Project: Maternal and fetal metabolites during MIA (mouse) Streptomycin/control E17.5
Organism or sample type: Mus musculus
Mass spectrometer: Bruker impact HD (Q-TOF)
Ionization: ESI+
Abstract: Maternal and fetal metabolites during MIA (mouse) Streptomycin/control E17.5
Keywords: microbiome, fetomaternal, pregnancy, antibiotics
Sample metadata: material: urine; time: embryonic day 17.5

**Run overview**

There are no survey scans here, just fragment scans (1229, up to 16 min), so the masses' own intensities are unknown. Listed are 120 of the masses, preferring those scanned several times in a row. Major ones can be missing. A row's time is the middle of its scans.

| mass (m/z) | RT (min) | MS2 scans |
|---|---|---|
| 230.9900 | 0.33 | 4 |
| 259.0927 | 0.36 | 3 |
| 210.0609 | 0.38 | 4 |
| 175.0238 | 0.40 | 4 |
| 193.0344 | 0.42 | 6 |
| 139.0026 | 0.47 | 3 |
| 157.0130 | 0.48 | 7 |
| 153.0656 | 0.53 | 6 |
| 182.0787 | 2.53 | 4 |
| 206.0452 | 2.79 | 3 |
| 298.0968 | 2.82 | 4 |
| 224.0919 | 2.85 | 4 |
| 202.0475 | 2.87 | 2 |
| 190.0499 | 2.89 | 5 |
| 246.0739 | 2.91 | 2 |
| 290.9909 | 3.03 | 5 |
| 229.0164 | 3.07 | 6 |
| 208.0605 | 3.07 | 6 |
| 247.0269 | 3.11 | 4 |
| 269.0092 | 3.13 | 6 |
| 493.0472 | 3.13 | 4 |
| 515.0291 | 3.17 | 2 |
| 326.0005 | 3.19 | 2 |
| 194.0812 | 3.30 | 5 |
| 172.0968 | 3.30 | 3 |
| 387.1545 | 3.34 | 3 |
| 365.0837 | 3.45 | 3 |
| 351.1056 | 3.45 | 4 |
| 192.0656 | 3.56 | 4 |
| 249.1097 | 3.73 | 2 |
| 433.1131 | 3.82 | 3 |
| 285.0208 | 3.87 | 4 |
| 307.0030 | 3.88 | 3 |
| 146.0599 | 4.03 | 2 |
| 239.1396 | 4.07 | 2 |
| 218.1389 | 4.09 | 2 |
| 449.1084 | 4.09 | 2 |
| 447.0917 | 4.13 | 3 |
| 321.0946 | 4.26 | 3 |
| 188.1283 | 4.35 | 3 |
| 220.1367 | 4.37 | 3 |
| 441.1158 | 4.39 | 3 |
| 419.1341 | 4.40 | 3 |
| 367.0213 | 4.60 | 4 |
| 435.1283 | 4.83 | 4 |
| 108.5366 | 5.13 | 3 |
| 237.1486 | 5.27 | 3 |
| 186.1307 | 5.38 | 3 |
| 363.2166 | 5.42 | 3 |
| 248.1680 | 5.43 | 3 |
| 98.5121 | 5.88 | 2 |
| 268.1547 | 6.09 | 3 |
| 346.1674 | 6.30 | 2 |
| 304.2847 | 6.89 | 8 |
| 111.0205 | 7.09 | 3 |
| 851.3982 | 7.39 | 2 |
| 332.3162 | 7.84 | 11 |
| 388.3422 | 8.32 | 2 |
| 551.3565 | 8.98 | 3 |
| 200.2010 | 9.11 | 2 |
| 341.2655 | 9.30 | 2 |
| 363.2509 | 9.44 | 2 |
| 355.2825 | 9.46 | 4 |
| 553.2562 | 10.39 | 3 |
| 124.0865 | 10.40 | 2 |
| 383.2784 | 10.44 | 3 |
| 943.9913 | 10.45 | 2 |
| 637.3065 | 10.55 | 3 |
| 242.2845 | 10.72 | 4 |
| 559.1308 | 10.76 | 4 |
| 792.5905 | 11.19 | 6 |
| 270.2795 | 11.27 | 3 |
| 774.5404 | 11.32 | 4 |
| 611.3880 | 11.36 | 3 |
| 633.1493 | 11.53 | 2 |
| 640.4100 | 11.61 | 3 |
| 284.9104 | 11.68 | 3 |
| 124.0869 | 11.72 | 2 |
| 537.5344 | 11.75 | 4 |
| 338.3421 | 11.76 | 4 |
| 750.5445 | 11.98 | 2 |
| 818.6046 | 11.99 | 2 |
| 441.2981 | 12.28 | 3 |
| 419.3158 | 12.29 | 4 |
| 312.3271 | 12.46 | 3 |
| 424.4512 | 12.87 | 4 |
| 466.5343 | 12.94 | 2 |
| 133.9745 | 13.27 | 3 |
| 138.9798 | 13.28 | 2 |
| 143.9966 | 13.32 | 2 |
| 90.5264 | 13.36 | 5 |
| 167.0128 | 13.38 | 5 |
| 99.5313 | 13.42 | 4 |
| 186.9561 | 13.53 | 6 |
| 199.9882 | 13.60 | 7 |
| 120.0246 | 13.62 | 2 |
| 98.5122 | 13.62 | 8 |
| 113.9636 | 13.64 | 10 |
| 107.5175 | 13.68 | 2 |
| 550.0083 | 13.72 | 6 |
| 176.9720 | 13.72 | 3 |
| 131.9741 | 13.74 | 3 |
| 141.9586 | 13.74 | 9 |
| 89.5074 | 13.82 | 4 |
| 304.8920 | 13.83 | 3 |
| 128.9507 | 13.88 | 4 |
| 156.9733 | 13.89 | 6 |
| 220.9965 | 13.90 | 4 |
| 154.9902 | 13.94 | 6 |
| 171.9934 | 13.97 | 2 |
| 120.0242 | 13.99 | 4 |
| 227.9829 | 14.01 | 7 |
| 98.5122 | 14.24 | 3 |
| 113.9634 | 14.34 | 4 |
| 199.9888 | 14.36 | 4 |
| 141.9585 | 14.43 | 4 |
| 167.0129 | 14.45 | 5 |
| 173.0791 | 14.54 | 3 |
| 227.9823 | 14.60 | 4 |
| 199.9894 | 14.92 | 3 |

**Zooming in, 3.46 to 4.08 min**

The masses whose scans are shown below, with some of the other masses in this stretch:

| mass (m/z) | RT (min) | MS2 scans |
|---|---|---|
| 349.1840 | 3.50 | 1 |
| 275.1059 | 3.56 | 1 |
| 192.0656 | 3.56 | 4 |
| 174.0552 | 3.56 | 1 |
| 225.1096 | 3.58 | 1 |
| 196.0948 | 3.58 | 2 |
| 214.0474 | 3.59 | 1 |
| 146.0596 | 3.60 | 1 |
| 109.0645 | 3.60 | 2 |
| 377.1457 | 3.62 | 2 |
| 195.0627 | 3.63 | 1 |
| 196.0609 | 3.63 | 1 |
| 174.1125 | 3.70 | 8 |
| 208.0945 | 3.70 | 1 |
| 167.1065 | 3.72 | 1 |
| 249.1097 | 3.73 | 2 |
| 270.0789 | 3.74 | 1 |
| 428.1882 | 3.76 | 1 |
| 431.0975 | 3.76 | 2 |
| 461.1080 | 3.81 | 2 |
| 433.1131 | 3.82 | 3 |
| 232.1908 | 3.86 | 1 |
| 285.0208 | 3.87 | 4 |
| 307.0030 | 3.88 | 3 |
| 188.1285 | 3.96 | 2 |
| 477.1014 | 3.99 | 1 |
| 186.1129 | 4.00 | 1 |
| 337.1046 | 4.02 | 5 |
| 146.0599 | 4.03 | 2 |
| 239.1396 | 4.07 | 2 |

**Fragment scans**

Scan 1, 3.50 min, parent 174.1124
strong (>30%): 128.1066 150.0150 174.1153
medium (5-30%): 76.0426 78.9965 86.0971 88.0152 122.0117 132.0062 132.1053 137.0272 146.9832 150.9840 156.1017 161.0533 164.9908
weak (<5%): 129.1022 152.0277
Likely formula C8H15NO3 ([M+H]+, ion C8H16NO3+). Estimated probability 0.93. Class: Carboxylic acids and derivatives.
Candidates for C8H15NO3 [M+H]+, with the chance of each: N-Acetyl-allo-isoleucine, CCC(C)C(NC(C)=O)C(=O)O: 0.10; something else: 0.90
Peak formulas, by exact mass: 86.0971: C5H12N+ (C3H4O3 lost); 128.1066: C7H14NO+ (CH2O2 lost); 156.1017: C8H14NO2+ (H2O lost)

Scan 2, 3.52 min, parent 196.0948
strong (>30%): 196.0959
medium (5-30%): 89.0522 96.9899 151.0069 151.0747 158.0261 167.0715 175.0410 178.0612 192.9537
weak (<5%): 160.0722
Best ion formula, uncertain: C8H15NNaO3+.

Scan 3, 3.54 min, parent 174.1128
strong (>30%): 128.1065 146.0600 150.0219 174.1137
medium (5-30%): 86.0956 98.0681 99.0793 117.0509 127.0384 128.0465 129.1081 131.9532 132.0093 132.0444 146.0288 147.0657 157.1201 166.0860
The ion is C8H16NO3+. This scan alone may not settle the call. Much of the strong signal is not assigned to this ion.

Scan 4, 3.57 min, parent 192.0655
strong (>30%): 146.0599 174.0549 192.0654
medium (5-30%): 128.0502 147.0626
Tentatively (2-oxo-2,3-dihydro-1H-indol-3-yl)acetic acid, O=C(O)CC1C(O)=Nc2ccccc21 or a related isomer (C10H9NO3, [M+H]+). Estimated probability 0.69.
Candidates for C10H9NO3 [M+H]+, with the chance of each: (2-oxo-2,3-dihydro-1H-indol-3-yl)acetic acid, O=C(O)CC1C(O)=Nc2ccccc21: 0.43; 4-hydroxy-1,2-dihydroquinoline-2-carboxylic acid, O=C(O)C1C=C(O)c2ccccc2N1: 0.03; something else: 0.54
Peak formulas, by exact mass: 128.0502: C9H6N+ (CH2O2 + H2O lost); 146.0599: C9H8NO+ (CH2O2 lost); 174.0549: C10H8NO2+ (H2O lost); 192.0654: C10H10NO3+ precursor

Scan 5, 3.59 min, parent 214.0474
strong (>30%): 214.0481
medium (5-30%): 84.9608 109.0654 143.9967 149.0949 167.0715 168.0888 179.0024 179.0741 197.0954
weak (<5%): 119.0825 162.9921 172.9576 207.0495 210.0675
Elutes with scan 4, and the two masses fit one molecule, C10H9NO3, as [M+H]+ there and [M+Na]+ here. That would make the ion C10H9NNaO3+.

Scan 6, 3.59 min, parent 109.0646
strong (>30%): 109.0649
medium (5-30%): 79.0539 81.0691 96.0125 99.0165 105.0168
The ion is C7H9O+. Estimated probability 0.93.
Candidates for C7H8O [M+H]+, with the chance of each: 4-methylcyclopenta-1,3-diene-1-carbaldehyde, CC1=CC=C(C=O)C1: 0.05; 3-methylhex-2-en-4-ynal, CC#CC(C)=CC=O: 0.05; 3,4-dimethylcyclopenta-2,4-dien-1-one, CC1=CC(=O)C=C1C: 0.04; something else: 0.86
Peak formulas, by exact mass: 79.0539: C6H7+ (CH2O lost); 81.0691: C6H9+ (CO lost); 109.0649: C7H9O+ precursor

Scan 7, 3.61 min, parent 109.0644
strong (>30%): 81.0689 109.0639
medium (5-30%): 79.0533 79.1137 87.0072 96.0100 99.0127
The ion is C7H9O+. Estimated probability 0.92.
Peak formulas, by exact mass: 79.0533: C6H7+ (CH2O lost); 81.0689: C6H9+ (CO lost); 109.0639: C7H9O+ precursor

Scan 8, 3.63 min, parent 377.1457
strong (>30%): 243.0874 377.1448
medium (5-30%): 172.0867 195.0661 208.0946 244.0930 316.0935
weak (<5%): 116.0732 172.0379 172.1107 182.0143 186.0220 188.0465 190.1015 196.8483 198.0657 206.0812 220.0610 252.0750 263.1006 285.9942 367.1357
[M+H]+ of C17H20N4O6; best candidate, uncertain: Riboflavin, Cc1cc2nc3c(=O)[nH]c(=O)nc-3n(CC(O)C(O)C(O)CO)c2cc1C. Estimated probability 0.56.
Candidates for C17H20N4O6 [M+H]+, with the chance of each: Riboflavin, Cc1cc2nc3c(=O)[nH]c(=O)nc-3n(CC(O)C(O)C(O)CO)c2cc1C: 0.56; Cc1cc2nc(-c3nnco3)c(=O)n(CC(O)C(O)C(O)CO)c2cc1C: 0.09; Cc1cc2nc3[nH]c(=O)n(CC(O)C(O)C(O)CO)c(=O)c3nc2cc1C: 0.07; Cc1cccc2c1nc1c(=O)n(C)c(=O)nc-1n2CC(O)C(O)C(O)CO: 0.06; something else: 0.22
Peak formulas, by exact mass: 172.0867: C10H10N3+; 188.0465: C9H6N3O2+; 198.0657: C11H8N3O+; 206.0812: C11H12NO3+; 220.0610: C11H10NO4+; 263.1006: C8H15N4O6+; 316.0935: C15H14N3O5+ (C2H7NO lost); 377.1448: C17H21N4O6+ precursor

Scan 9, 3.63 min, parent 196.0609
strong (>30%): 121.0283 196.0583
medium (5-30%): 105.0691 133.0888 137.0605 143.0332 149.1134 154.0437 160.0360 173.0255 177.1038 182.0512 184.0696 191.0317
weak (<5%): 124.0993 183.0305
The ion is C9H10NO4+. Estimated probability 0.91.
Peak formulas, by exact mass: 105.0691: C8H9+ (CHNO4 lost); 121.0283: C7H5O2+ (C2H5NO2 lost); 137.0605: C8H9O2+ (CHNO2 lost); 143.0332: C6H7O4+ (C3H3N lost)

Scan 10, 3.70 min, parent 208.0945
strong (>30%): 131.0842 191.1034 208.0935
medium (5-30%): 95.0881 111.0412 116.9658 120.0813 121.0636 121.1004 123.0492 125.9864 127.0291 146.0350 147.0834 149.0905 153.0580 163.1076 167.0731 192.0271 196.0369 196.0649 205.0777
Best ion formula, uncertain: C9H15NNaO3+. Another ion of the same compound would help confirm this.

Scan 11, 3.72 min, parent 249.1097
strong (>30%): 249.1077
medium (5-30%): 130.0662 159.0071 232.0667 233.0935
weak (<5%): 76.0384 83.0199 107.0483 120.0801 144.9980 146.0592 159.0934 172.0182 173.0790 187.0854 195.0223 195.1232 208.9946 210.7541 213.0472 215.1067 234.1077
Unassigned.

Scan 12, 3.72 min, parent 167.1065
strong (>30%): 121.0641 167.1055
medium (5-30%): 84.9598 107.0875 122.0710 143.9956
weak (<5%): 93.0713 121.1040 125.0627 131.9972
Likely formula C10H14O2 ([M+H]+, ion C10H15O2+). This scan alone may not settle the call. Estimated probability 0.80.
Candidates for C10H14O2 [M+H]+, with the chance of each: C=C(C)C1CC(=O)C2(C)OC2C1: 0.19; 7-hydroxy-3-methyl-2,3,4,5,6,7-hexahydroinden-1-one, CC1CC(=O)C2=C1CCCC2O: 0.12; 4-hydroxy-3-methyl-2,3,4,5,6,7-hexahydroinden-1-one, CC1CC(=O)C2=C1C(O)CCC2: 0.08; something else: 0.61
Peak formulas, by exact mass: 93.0713: C7H9+ (C3H6O2 lost); 121.0641: C8H9O+ (C2H6O lost); 167.1055: C10H15O2+ precursor

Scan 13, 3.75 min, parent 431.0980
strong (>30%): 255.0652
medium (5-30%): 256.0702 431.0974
Likely formula C21H18O10 ([M+H]+, ion C21H19O10+). Estimated probability 0.84.
Candidates for C21H18O10 [M+H]+, with the chance of each: daidzein-7-o-glucuronide, O=C(O)C1OC(Oc2ccc3c(=O)c(-c4ccc(O)cc4)coc3c2)C(O)C(O)C1O: 0.49; Daidzein 4'-O-glucuronide, O=C(O)C1OC(Oc2ccc(-c3coc4cc(O)ccc4c3=O)cc2)C(O)C(O)C1O: 0.06; something else: 0.45
Peak formulas, by exact mass: 255.0652: C15H11O4+; 431.0974: C21H19O10+ precursor

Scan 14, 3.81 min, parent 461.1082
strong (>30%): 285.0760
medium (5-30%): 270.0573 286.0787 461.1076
Likely formula C22H20O11 ([M+H]+, ion C22H21O11+). Estimated probability 0.95.
Peak formulas, by exact mass: 285.0760: C16H13O5+; 461.1076: C22H21O11+ precursor

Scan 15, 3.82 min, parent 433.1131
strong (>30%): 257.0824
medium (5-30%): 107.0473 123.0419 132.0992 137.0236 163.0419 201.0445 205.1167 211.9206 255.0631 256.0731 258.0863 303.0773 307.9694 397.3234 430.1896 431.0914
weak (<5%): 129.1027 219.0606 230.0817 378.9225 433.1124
The ion is C21H21O10+. This scan alone may not settle the call. Estimated probability 0.96.
Peak formulas, by exact mass: 137.0236: C7H5O3+; 257.0824: C15H13O4+; 433.1124: C21H21O10+ precursor

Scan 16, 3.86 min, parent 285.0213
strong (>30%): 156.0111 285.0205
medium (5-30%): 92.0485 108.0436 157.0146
[M+H]+ of C10H9ClN4O2S: Sulfachloropyridazine, Nc1ccc(S(=O)(=O)Nc2ccc(Cl)nn2)cc1, or an isomer much like it. Estimated probability 0.95. Class: Benzene and substituted derivatives.
Candidates for C10H9ClN4O2S [M+H]+, with the chance of each: Sulfachloropyridazine, Nc1ccc(S(=O)(=O)Nc2ccc(Cl)nn2)cc1: 0.45; Sulfaclozine, Nc1ccc(S(=O)(=O)Nc2cncc(Cl)n2)cc1: 0.04; something else: 0.51
Peak formulas, by exact mass: 92.0485: C6H6N+; 156.0111: C6H6NO2S+; 285.0205: C10H10ClN4O2S+ precursor

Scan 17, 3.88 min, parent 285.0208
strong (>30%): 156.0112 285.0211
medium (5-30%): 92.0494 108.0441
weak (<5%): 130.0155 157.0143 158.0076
[M+H]+ of Sulfachloropyridazine (C10H9ClN4O2S); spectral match. Nc1ccc(S(=O)(=O)Nc2ccc(Cl)nn2)cc1 The isomer Sulfaclozine (Nc1ccc(S(=O)(=O)Nc2cncc(Cl)n2)cc1) fits about as well.
Peak formulas, by exact mass: 92.0494: C6H6N+; 108.0441: C6H6NO+; 156.0112: C6H6NO2S+; 285.0211: C10H10ClN4O2S+ precursor

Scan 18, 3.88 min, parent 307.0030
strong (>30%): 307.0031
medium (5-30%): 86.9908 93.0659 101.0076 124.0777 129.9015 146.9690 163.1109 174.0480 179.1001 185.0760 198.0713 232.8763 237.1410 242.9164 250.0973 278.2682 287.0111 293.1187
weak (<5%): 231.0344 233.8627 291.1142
Elutes with scan 16, and together they fit one molecule, C10H9ClN4O2S, as [M+H]+ there and [M+Na]+ here. So this ion is probably C10H9ClN4NaO2S+.

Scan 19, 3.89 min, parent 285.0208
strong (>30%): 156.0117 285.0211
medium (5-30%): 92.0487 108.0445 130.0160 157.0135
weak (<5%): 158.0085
[M+H]+ of C10H9ClN4O2S: Sulfachloropyridazine, Nc1ccc(S(=O)(=O)Nc2ccc(Cl)nn2)cc1, or an isomer much like it. Estimated probability 0.95.
Candidates for C10H9ClN4O2S [M+H]+, with the chance of each: Sulfachloropyridazine, Nc1ccc(S(=O)(=O)Nc2ccc(Cl)nn2)cc1: 0.46; Sulfaclozine, Nc1ccc(S(=O)(=O)Nc2cncc(Cl)n2)cc1: 0.04; something else: 0.50
Peak formulas, by exact mass: 92.0487: C6H6N+; 108.0445: C6H6NO+; 130.0160: C4H5ClN3+; 156.0117: C6H6NO2S+; 285.0211: C10H10ClN4O2S+ precursor

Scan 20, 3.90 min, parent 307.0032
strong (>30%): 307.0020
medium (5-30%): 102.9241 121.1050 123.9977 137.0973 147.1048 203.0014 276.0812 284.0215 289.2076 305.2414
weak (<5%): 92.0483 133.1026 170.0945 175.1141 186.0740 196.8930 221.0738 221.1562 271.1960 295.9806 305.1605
Elutes with scan 16, and the two masses fit one molecule, C10H9ClN4O2S, as [M+H]+ there and [M+Na]+ here. That would make the ion C10H9ClN4NaO2S+.

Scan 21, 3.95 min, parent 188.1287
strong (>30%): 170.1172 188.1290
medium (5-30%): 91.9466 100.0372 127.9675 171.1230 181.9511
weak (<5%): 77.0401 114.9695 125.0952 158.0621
Likely formula C9H17NO3 ([M+H]+, ion C9H18NO3+). This scan alone may not settle the call. Estimated probability 0.90.
Peak formulas, by exact mass: 77.0401: C6H5+; 125.0952: C8H13O+ (CH5NO2 lost); 170.1172: C9H16NO2+ (H2O lost); 188.1290: C9H18NO3+ precursor

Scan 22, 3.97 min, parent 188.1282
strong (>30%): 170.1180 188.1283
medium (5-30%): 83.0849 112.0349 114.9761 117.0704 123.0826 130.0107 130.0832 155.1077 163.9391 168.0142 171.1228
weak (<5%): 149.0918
Likely formula C9H17NO3 ([M+H]+, ion C9H18NO3+). Estimated probability 0.88.
Peak formulas, by exact mass: 83.0849: C6H11+; 117.0704: C9H9+; 170.1180: C9H16NO2+ (H2O lost); 188.1283: C9H18NO3+ precursor

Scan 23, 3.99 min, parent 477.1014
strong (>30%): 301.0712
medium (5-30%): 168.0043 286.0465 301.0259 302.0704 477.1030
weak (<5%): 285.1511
Best ion formula, uncertain: C22H21O12+. Estimated probability 0.67. Class: Flavonoids.
Peak formulas, by exact mass: 301.0712: C16H13O6+; 477.1030: C22H21O12+ precursor

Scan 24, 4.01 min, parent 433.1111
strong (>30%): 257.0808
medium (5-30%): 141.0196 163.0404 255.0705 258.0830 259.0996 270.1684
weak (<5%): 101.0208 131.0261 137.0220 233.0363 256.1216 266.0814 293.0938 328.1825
Best ion formula, uncertain: C21H21O10+. This scan alone may not settle the call. Estimated probability 0.60.
Peak formulas, by exact mass: 141.0196: C6H5O4+; 163.0404: C9H7O3+; 257.0808: C15H13O4+

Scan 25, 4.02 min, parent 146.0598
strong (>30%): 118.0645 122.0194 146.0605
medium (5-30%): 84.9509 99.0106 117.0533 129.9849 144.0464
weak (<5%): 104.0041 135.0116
Best ion formula, uncertain: C9H8NO+. This scan alone may not settle the call.

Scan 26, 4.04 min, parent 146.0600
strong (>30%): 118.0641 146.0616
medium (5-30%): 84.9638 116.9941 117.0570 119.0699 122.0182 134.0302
The ion is C9H8NO+. This scan alone may not settle the call.

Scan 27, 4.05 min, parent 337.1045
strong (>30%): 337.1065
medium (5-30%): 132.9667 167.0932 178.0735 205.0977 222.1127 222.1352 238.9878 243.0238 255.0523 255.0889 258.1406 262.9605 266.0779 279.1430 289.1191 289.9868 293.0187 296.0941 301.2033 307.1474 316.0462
Best ion formula, uncertain: C18H18NaO5+. This scan alone may not settle the call. Much of the strong signal is not assigned to this ion.

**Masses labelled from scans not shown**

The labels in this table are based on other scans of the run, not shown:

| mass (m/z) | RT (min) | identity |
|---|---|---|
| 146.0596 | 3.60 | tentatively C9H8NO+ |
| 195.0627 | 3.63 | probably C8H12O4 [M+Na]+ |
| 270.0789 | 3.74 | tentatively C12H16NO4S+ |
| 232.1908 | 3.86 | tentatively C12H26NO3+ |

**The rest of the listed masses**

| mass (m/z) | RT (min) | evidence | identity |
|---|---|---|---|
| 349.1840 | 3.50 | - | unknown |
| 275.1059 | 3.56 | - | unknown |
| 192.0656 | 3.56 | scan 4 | tentatively (2-oxo-2,3-dihydro-1H-indol-3-yl)acetic acid or an isomer, C10H9NO3 [M+H]+ |
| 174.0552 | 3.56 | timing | probably [M+H-H2O]+ of the molecule that gives 192.0656 (tentatively (2-oxo-2,3-dihydro-1H-indol-3-yl)acetic acid or an isomer) |
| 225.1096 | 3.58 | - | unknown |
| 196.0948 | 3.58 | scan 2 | tentatively C8H15NNaO3+ |
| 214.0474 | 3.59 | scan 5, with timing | probably [M+Na]+ of the molecule that gives 192.0656 (tentatively (2-oxo-2,3-dihydro-1H-indol-3-yl)acetic acid or an isomer) |
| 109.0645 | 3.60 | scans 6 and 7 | C7H9O+ |
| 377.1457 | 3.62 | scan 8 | tentatively Riboflavin, C17H20N4O6 [M+H]+ |
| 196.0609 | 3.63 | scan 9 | C9H10NO4+ |
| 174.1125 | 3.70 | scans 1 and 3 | probably C8H15NO3 [M+H]+ |
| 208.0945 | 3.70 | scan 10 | tentatively C9H15NNaO3+ |
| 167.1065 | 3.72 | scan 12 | probably C10H14O2 [M+H]+ |
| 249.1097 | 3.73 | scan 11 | unknown |
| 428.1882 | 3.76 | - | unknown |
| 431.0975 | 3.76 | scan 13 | probably C21H18O10 [M+H]+ |
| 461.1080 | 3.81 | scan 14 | probably C22H20O11 [M+H]+ |
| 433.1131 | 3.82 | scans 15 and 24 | probably C21H21O10+ |
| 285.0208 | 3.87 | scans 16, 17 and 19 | Sulfachloropyridazine or an isomer, C10H9ClN4O2S [M+H]+, often an added standard |
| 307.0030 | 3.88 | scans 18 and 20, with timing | probably [M+Na]+ of the molecule that gives 285.0208 (Sulfachloropyridazine or an isomer), often an added standard |
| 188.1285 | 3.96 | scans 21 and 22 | probably C9H17NO3 [M+H]+ |
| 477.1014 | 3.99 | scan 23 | tentatively C22H21O12+ |
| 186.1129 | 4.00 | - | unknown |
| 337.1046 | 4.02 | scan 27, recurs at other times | tentatively C18H18NaO5+ (the spectrum may be mixed) (perhaps background, or a peak's tail) |
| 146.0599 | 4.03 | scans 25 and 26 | tentatively C9H8NO+ |
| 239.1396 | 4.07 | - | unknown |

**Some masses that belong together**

- At 3.56 min, 3 masses probably come from one molecule, tentatively (2-oxo-2,3-dihydro-1H-indol-3-yl)acetic acid or an isomer (C10H9NO3): 192.0656 [M+H]+, 214.0474 [M+Na]+ and 174.0552 [M+H-H2O]+.
- At 3.87 min, 2 masses probably come from one molecule, Sulfachloropyridazine or an isomer (C10H9ClN4O2S), often an added standard: 285.0208 [M+H]+ and 307.0030 [M+Na]+.